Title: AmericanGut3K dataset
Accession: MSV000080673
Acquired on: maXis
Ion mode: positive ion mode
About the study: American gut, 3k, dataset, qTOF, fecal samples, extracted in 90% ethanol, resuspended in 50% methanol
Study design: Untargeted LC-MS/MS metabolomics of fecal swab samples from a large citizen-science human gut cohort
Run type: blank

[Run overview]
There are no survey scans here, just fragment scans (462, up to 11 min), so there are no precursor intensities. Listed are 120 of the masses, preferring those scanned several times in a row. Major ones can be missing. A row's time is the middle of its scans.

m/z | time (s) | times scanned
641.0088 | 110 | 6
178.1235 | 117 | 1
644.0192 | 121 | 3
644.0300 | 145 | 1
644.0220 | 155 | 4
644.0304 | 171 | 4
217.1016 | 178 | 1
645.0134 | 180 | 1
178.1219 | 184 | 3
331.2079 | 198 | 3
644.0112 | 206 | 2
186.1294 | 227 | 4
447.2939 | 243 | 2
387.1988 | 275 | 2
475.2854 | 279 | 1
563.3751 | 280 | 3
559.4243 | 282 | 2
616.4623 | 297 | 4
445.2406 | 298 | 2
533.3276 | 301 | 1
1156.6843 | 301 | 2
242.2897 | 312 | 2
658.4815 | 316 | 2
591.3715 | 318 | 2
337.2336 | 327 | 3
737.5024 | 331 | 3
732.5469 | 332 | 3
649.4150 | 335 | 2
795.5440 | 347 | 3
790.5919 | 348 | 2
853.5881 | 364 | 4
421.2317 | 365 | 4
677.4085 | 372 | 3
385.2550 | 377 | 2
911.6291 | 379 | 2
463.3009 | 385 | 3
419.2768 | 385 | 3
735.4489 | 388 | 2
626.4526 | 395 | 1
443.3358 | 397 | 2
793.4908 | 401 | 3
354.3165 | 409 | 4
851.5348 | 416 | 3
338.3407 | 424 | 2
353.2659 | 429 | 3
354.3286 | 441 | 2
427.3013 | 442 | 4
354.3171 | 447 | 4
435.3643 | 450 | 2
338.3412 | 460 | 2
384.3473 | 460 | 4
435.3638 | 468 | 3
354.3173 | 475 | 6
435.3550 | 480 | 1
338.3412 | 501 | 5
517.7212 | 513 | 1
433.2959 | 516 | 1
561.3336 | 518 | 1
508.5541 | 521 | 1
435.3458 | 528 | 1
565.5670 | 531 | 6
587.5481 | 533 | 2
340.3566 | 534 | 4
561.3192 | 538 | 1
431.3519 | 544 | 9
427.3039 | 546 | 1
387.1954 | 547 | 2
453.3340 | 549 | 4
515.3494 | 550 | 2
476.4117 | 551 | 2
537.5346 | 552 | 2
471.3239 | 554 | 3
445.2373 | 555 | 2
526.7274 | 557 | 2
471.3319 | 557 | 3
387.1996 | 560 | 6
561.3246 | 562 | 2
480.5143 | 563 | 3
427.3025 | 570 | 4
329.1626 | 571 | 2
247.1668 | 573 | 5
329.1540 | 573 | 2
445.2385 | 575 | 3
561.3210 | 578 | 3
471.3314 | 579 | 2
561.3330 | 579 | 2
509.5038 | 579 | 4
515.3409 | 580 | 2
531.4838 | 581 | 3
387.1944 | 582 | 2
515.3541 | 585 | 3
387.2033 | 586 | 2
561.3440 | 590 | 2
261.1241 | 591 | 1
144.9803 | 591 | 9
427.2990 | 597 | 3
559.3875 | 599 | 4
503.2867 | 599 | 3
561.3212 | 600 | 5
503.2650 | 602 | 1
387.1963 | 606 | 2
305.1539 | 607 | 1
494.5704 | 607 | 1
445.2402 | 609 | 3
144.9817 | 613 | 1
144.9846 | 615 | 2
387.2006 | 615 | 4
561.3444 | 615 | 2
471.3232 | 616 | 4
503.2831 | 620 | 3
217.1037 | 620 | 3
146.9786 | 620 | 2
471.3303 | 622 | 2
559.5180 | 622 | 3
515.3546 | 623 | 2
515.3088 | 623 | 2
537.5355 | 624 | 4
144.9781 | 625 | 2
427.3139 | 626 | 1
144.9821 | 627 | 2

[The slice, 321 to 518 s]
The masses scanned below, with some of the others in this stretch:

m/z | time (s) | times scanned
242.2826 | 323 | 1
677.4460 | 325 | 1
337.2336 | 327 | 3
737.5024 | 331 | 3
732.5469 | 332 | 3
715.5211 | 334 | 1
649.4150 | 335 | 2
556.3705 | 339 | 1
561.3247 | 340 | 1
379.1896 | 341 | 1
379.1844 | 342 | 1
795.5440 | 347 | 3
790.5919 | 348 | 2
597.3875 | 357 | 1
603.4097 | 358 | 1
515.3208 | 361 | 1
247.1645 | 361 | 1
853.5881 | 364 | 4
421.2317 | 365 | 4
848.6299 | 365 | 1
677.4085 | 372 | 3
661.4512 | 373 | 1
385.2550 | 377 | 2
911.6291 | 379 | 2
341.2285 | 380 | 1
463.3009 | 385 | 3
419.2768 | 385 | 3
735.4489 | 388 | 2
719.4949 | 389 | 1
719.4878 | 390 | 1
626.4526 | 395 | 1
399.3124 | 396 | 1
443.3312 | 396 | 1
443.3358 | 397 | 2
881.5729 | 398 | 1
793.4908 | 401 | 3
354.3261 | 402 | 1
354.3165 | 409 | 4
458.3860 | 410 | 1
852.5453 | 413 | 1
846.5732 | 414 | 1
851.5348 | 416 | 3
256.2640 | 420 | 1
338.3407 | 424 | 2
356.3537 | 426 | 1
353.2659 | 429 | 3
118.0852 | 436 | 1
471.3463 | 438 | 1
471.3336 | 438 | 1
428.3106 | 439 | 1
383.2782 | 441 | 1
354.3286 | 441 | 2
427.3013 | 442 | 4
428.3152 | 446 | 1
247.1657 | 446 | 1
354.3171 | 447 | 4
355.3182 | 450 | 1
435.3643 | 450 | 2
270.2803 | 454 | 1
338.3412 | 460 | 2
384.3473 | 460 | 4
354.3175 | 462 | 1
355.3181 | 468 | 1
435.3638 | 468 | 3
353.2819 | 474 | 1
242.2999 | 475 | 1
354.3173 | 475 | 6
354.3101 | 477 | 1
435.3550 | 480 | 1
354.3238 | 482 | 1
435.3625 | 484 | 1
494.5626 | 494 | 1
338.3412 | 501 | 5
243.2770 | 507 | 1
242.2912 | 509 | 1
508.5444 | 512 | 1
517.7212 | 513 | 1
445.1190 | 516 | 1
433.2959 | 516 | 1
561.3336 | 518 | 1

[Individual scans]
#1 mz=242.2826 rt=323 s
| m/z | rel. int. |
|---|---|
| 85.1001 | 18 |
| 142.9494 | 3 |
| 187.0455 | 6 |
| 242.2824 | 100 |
Ion formula probably C16H36N+.
Fragment ions: m/z 85.1001 C6H13+ (loss of C10H23N) | m/z 242.2824 precursor

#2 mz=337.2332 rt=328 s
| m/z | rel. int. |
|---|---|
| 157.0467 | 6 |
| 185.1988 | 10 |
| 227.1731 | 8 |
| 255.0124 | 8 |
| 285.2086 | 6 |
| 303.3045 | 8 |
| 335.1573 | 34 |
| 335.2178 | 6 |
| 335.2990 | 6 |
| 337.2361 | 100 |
Ion formula probably C18H34NaO4+. This ion alone may not settle the call.

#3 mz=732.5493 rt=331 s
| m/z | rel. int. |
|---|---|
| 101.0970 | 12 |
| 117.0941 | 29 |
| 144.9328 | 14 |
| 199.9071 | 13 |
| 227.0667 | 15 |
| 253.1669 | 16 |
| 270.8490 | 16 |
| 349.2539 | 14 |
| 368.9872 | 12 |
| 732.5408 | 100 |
Ion formula probably C36H78NO13+. This scan alone may not settle the call.

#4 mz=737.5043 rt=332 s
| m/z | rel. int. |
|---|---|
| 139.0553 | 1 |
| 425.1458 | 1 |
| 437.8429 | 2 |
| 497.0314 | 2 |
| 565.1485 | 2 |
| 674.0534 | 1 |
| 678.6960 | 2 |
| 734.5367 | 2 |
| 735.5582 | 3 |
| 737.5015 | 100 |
Ion formula C36H74NaO13+; adduct and structure open. This ion alone may not settle the call.

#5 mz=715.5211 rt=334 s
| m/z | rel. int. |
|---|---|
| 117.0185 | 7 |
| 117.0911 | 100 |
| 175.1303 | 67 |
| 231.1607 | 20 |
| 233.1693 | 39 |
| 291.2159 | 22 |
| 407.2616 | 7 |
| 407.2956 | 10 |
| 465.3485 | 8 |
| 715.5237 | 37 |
Ion formula C36H75O13+; adduct and structure open. This scan alone may not settle the call.

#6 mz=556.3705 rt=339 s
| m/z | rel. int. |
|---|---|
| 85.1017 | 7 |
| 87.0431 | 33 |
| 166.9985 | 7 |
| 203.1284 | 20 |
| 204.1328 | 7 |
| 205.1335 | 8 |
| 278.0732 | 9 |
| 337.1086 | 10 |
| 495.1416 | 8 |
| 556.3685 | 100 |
Ion formula C26H54NO11+; adduct and structure open. This scan alone may not settle the call.

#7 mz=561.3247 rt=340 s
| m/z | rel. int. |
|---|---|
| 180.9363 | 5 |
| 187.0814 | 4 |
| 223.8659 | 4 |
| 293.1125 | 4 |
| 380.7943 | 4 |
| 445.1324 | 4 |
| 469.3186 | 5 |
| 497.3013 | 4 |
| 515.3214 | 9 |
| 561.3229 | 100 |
Ion formula C26H50NaO11+; adduct and structure open. This scan alone may not settle the call.

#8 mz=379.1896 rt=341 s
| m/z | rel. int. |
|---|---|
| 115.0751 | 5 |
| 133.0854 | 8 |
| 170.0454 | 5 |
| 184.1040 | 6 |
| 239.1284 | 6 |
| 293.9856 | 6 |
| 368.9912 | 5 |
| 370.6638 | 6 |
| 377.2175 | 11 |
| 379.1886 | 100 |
Ion formula probably C22H28NaO4+. This scan alone may not settle the call.

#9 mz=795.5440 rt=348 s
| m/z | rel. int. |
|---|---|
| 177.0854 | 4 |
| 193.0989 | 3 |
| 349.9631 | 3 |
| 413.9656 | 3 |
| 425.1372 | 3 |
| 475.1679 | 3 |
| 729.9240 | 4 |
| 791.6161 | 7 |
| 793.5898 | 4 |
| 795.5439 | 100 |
Ion formula probably C39H80NaO14+. This ion alone may not settle the call.

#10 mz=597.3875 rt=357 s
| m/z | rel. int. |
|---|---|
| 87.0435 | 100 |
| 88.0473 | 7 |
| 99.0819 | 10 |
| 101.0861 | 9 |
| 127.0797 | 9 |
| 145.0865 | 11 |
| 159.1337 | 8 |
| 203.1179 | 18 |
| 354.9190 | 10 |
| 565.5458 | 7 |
Fragments with one fitting formula: 145.0865 C7H13O3+, 87.0435 C4H7O2+. No confident formula. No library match.

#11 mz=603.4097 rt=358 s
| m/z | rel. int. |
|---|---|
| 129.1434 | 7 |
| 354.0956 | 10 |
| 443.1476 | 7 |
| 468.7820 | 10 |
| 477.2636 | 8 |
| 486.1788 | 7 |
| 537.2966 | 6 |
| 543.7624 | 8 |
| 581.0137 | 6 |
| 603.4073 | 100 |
Ion formula probably C30H60NaO10+. This ion alone may not settle the call.

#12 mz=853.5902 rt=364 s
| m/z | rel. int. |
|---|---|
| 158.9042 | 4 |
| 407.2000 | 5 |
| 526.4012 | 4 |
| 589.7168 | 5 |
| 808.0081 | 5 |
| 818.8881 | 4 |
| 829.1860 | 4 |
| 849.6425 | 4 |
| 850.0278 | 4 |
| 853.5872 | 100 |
Ion formula probably C42H86NaO15+. This ion alone may not settle the call.

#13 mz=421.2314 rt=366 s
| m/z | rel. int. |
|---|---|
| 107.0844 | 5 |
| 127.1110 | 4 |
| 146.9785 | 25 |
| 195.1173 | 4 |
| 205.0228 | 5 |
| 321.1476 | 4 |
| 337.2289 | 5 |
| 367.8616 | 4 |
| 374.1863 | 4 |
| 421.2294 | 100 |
Ion formula probably C18H39NaO7P+.

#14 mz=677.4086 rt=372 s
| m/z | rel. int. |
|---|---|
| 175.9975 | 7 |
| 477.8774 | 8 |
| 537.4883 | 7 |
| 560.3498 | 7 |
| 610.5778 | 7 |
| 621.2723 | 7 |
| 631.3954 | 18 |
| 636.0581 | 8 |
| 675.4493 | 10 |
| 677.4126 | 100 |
Ion formula probably C34H61O13+. This scan alone may not settle the call.

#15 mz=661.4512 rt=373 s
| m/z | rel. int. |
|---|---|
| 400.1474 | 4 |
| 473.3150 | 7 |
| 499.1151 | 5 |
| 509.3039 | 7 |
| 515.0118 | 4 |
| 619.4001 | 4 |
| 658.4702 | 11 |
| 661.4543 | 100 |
Ion formula probably C35H65O11+. This scan alone may not settle the call.

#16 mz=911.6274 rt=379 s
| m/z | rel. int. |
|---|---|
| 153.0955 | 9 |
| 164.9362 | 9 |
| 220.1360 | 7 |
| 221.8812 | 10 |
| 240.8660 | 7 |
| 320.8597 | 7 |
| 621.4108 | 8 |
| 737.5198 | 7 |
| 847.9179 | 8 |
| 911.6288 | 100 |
Ion formula probably C45H92NaO16+. This ion alone may not settle the call.

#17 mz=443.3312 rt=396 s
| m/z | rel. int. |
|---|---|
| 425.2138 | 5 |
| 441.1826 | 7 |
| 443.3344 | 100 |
Ion formula probably C23H48NaO6+. This ion alone may not settle the call.

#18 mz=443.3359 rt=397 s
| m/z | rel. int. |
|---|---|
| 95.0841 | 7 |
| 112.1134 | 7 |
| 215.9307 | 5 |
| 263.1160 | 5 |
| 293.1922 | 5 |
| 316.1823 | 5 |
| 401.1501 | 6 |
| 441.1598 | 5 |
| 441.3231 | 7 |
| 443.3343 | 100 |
Ion formula probably C23H48NaO6+. This ion alone may not settle the call.

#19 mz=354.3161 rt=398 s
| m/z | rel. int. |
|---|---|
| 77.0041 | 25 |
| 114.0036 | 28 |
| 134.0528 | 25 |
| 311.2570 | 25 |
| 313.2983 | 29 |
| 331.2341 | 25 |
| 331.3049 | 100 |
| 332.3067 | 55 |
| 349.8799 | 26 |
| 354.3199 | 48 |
No confident formula. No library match.

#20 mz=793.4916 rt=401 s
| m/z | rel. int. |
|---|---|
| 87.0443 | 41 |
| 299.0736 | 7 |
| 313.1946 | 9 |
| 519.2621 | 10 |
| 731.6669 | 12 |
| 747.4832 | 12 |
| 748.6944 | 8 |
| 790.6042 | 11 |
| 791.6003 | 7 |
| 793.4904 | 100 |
Ion formula C38H74NaO15+; adduct and structure open. This ion alone may not settle the call.

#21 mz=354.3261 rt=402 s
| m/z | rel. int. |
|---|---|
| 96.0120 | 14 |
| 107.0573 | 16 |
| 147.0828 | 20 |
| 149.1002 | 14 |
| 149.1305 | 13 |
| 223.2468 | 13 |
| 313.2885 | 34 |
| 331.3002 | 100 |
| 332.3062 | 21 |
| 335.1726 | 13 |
No confident formula. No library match.

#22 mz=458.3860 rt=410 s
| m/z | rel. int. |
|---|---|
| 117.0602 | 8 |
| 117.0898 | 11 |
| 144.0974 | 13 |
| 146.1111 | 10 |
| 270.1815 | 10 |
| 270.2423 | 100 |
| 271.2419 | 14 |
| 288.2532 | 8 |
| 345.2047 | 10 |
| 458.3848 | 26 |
C26H52NO5+; most likely C26H51NO5 as [M+H]+. No structure assigned. This scan alone may not settle the call.
Chance of each structure for C26H51NO5 [M+H]+: CCCCCCCC(O)CC(=O)OC(CCCCCCC)CC(=O)NC(CO)CC(C)C (in silico), p=11% | something else, p=89%
Fragment ions: m/z 117.0898 C6H13O2+ | m/z 270.2423 C16H32NO2+ (loss of C10H20O3) | m/z 288.2532 C16H34NO3+ (loss of C10H18O2) | m/z 458.3848 precursor

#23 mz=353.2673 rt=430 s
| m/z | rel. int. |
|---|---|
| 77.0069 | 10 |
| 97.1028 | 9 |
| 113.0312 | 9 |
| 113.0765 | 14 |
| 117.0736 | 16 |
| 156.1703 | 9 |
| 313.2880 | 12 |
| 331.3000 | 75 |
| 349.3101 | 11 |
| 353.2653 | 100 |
Ion formula probably C19H38NaO4+. This ion alone may not settle the call. Much of the strong signal is not assigned to this ion.

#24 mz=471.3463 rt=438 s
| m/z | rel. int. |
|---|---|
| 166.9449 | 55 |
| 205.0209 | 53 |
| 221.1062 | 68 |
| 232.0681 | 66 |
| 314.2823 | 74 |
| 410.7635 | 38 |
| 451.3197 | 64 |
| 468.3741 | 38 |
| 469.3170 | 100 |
Ion formula probably C30H47O4+. This ion alone may not settle the call.

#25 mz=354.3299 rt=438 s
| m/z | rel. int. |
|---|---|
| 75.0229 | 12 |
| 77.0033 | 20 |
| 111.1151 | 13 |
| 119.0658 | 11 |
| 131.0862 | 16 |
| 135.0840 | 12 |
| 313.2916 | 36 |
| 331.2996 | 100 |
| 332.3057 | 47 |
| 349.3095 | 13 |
Fragments with one fitting formula: 131.0862 C10H11+. No confident formula. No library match.

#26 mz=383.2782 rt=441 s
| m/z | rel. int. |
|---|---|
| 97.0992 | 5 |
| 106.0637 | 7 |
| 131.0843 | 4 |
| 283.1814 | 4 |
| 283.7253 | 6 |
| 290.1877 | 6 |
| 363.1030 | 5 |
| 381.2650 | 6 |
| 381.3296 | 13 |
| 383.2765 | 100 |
Ion formula probably C22H39O5+. This scan alone may not settle the call.

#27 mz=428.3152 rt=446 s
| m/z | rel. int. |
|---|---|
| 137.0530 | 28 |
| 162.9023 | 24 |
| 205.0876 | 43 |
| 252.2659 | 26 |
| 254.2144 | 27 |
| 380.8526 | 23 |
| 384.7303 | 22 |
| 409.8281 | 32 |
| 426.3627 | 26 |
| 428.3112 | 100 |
Ion formula probably C27H42NO3+. This scan alone may not settle the call.

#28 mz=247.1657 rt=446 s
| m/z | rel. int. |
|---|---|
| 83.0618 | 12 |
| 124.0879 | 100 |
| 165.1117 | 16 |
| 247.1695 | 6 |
Ion formula probably C12H19N6+. This scan alone may not settle the call.

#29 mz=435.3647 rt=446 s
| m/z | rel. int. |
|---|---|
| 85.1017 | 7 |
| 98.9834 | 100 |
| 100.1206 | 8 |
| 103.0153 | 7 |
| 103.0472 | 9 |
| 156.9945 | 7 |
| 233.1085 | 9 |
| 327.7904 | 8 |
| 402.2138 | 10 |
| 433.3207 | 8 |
Ion formula probably C24H51O6+. This scan alone may not settle the call. Much of the strong signal is not assigned to this ion.

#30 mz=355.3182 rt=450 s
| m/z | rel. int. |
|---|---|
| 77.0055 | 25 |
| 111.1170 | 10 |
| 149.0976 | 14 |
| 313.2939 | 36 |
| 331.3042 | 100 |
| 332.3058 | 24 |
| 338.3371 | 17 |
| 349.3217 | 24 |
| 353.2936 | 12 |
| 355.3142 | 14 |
Fragments with one fitting formula: 111.1170 C8H15+. No confident formula. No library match.

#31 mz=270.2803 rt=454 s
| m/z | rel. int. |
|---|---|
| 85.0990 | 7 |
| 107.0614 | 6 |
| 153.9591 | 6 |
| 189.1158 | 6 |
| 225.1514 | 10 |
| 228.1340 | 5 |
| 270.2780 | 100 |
Ion formula probably C17H36NO+. This scan alone may not settle the call.

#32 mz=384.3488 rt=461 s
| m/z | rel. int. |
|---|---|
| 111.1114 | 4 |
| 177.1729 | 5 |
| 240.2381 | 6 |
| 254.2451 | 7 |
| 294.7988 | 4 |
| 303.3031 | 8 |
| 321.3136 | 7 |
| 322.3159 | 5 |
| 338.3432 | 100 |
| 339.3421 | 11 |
Ion formula probably C23H46NO3+.
Fragment ions: m/z 303.3031 C22H39+ | m/z 321.3136 C22H41O+ (loss of CH5NO2) | m/z 338.3432 C22H44NO+ (loss of CH2O2)

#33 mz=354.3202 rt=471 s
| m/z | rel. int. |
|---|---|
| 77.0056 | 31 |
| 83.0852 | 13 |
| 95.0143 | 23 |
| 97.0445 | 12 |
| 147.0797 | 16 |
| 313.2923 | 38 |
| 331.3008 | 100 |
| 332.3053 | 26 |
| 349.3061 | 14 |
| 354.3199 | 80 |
Fragments with one fitting formula: 83.0852 C6H11+. No confident formula. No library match.

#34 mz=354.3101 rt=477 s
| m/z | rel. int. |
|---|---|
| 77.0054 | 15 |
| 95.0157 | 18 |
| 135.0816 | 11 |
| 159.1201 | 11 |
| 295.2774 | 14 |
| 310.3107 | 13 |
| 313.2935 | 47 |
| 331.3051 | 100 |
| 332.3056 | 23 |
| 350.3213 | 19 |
No confident formula. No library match.

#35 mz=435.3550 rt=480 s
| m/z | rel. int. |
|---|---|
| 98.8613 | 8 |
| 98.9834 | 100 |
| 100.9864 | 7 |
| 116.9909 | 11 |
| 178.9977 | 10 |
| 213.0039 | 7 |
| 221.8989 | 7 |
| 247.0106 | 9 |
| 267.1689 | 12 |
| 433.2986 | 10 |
Ion formula probably C24H48N2NaO3+. This scan alone may not settle the call.
Chance of each structure for C24H48N2O3 [M+Na]+: 2-amino-6-(octadecanoylamino)hexanoic acid, CCCCCCCCCCCCCCCCCC(=O)NCCCCC(N)C(=O)O, p=30% | something else, p=70%
Fragment ions: m/z 267.1689 C12H24N2NaO3+ (loss of C12H24)

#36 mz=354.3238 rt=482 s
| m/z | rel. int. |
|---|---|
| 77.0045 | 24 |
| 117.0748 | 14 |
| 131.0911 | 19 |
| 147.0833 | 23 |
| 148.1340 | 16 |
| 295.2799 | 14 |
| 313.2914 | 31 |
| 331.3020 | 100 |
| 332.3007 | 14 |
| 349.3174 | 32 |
No confident formula. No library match.

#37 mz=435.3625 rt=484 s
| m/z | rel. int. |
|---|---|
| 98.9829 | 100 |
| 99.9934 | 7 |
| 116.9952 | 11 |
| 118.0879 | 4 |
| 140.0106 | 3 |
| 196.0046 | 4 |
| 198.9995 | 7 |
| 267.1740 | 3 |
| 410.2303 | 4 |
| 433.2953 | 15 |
Ion formula probably C24H52O4P+. This scan alone may not settle the call.

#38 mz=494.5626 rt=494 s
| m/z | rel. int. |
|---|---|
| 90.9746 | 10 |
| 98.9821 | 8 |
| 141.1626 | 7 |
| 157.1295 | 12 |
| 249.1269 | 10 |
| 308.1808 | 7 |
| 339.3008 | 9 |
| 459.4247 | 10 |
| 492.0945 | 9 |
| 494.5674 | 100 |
Ion formula probably C34H72N+. This scan alone may not settle the call.

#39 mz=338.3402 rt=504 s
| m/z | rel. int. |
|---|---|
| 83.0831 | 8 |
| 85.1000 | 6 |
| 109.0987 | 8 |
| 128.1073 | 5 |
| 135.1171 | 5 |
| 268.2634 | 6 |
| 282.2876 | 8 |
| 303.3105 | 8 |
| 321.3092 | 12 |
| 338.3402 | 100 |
Ion formula probably C22H44NO+.

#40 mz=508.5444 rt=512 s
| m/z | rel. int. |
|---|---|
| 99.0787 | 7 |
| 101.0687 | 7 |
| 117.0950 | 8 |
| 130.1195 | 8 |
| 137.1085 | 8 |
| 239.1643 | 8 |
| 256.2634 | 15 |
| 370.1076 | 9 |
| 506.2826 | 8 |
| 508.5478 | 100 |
Ion formula probably C34H70NO+. This scan alone may not settle the call.

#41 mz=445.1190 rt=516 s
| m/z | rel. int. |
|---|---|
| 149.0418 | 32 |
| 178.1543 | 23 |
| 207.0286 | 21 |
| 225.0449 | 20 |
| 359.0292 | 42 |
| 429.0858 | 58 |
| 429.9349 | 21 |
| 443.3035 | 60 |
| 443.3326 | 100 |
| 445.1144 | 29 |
Ion formula probably C20H26KN2O5S+. This scan alone may not settle the call.

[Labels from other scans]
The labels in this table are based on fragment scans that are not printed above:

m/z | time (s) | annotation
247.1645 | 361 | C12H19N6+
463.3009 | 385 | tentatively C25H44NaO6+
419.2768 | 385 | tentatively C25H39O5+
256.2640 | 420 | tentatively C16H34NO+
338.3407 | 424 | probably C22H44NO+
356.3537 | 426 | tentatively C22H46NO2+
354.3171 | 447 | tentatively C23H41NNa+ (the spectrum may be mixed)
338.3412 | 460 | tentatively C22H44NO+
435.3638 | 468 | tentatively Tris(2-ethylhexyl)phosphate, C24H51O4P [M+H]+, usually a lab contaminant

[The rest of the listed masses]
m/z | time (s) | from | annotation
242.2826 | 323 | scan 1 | tentatively C16H36N+
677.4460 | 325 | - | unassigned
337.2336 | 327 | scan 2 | tentatively C18H34NaO4+
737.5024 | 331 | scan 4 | probably C36H74NaO13+
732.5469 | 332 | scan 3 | tentatively C36H78NO13+
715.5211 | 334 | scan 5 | probably C36H75O13+
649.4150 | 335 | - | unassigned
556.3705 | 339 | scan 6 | probably C26H54NO11+
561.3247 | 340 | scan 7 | probably C26H50NaO11+
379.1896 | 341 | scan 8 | tentatively C22H28NaO4+
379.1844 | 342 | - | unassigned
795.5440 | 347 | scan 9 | tentatively C39H80NaO14+
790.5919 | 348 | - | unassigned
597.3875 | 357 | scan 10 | unassigned
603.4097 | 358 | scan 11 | tentatively C30H60NaO10+
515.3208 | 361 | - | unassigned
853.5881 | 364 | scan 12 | tentatively C42H86NaO15+
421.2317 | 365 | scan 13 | tentatively C18H39NaO7P+
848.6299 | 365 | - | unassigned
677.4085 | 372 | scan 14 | tentatively C34H61O13+
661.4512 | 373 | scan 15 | tentatively C35H65O11+
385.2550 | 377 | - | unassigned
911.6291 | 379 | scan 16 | tentatively C45H92NaO16+
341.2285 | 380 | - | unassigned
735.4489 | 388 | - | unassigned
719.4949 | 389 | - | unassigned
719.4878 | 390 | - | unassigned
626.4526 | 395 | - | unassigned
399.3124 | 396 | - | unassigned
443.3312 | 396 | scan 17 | tentatively C23H48NaO6+
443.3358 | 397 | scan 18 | tentatively C23H48NaO6+
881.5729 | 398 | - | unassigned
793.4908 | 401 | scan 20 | probably C38H74NaO15+
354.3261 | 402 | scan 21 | unassigned
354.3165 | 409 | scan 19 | unassigned
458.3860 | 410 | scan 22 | probably C26H51NO5 [M+H]+
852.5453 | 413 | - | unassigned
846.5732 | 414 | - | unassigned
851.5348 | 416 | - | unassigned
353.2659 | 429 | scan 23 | tentatively C19H38NaO4+ (the spectrum may be mixed)
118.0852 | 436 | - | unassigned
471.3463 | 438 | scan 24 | tentatively C30H47O4+
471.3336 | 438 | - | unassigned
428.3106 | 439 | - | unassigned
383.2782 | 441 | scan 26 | tentatively C22H39O5+
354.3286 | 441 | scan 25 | unassigned
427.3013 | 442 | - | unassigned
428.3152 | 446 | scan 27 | tentatively C27H42NO3+
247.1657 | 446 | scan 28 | tentatively C12H19N6+
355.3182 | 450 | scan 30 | unassigned
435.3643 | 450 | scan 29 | tentatively C24H51O6+ (the spectrum may be mixed)
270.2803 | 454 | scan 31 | tentatively C17H36NO+
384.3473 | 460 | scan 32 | tentatively C23H46NO3+
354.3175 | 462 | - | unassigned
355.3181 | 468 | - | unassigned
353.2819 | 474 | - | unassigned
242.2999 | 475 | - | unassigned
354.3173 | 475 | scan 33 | unassigned
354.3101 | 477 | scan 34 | unassigned
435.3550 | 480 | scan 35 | tentatively C24H48N2NaO3+
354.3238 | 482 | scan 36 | unassigned
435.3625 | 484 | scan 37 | tentatively C24H52O4P+
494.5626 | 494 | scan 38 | tentatively C34H72N+
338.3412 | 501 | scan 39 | tentatively C22H44NO+
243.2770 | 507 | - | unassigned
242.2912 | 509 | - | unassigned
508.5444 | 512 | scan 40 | tentatively C34H70NO+
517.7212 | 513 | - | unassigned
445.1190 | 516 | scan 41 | tentatively C20H26KN2O5S+
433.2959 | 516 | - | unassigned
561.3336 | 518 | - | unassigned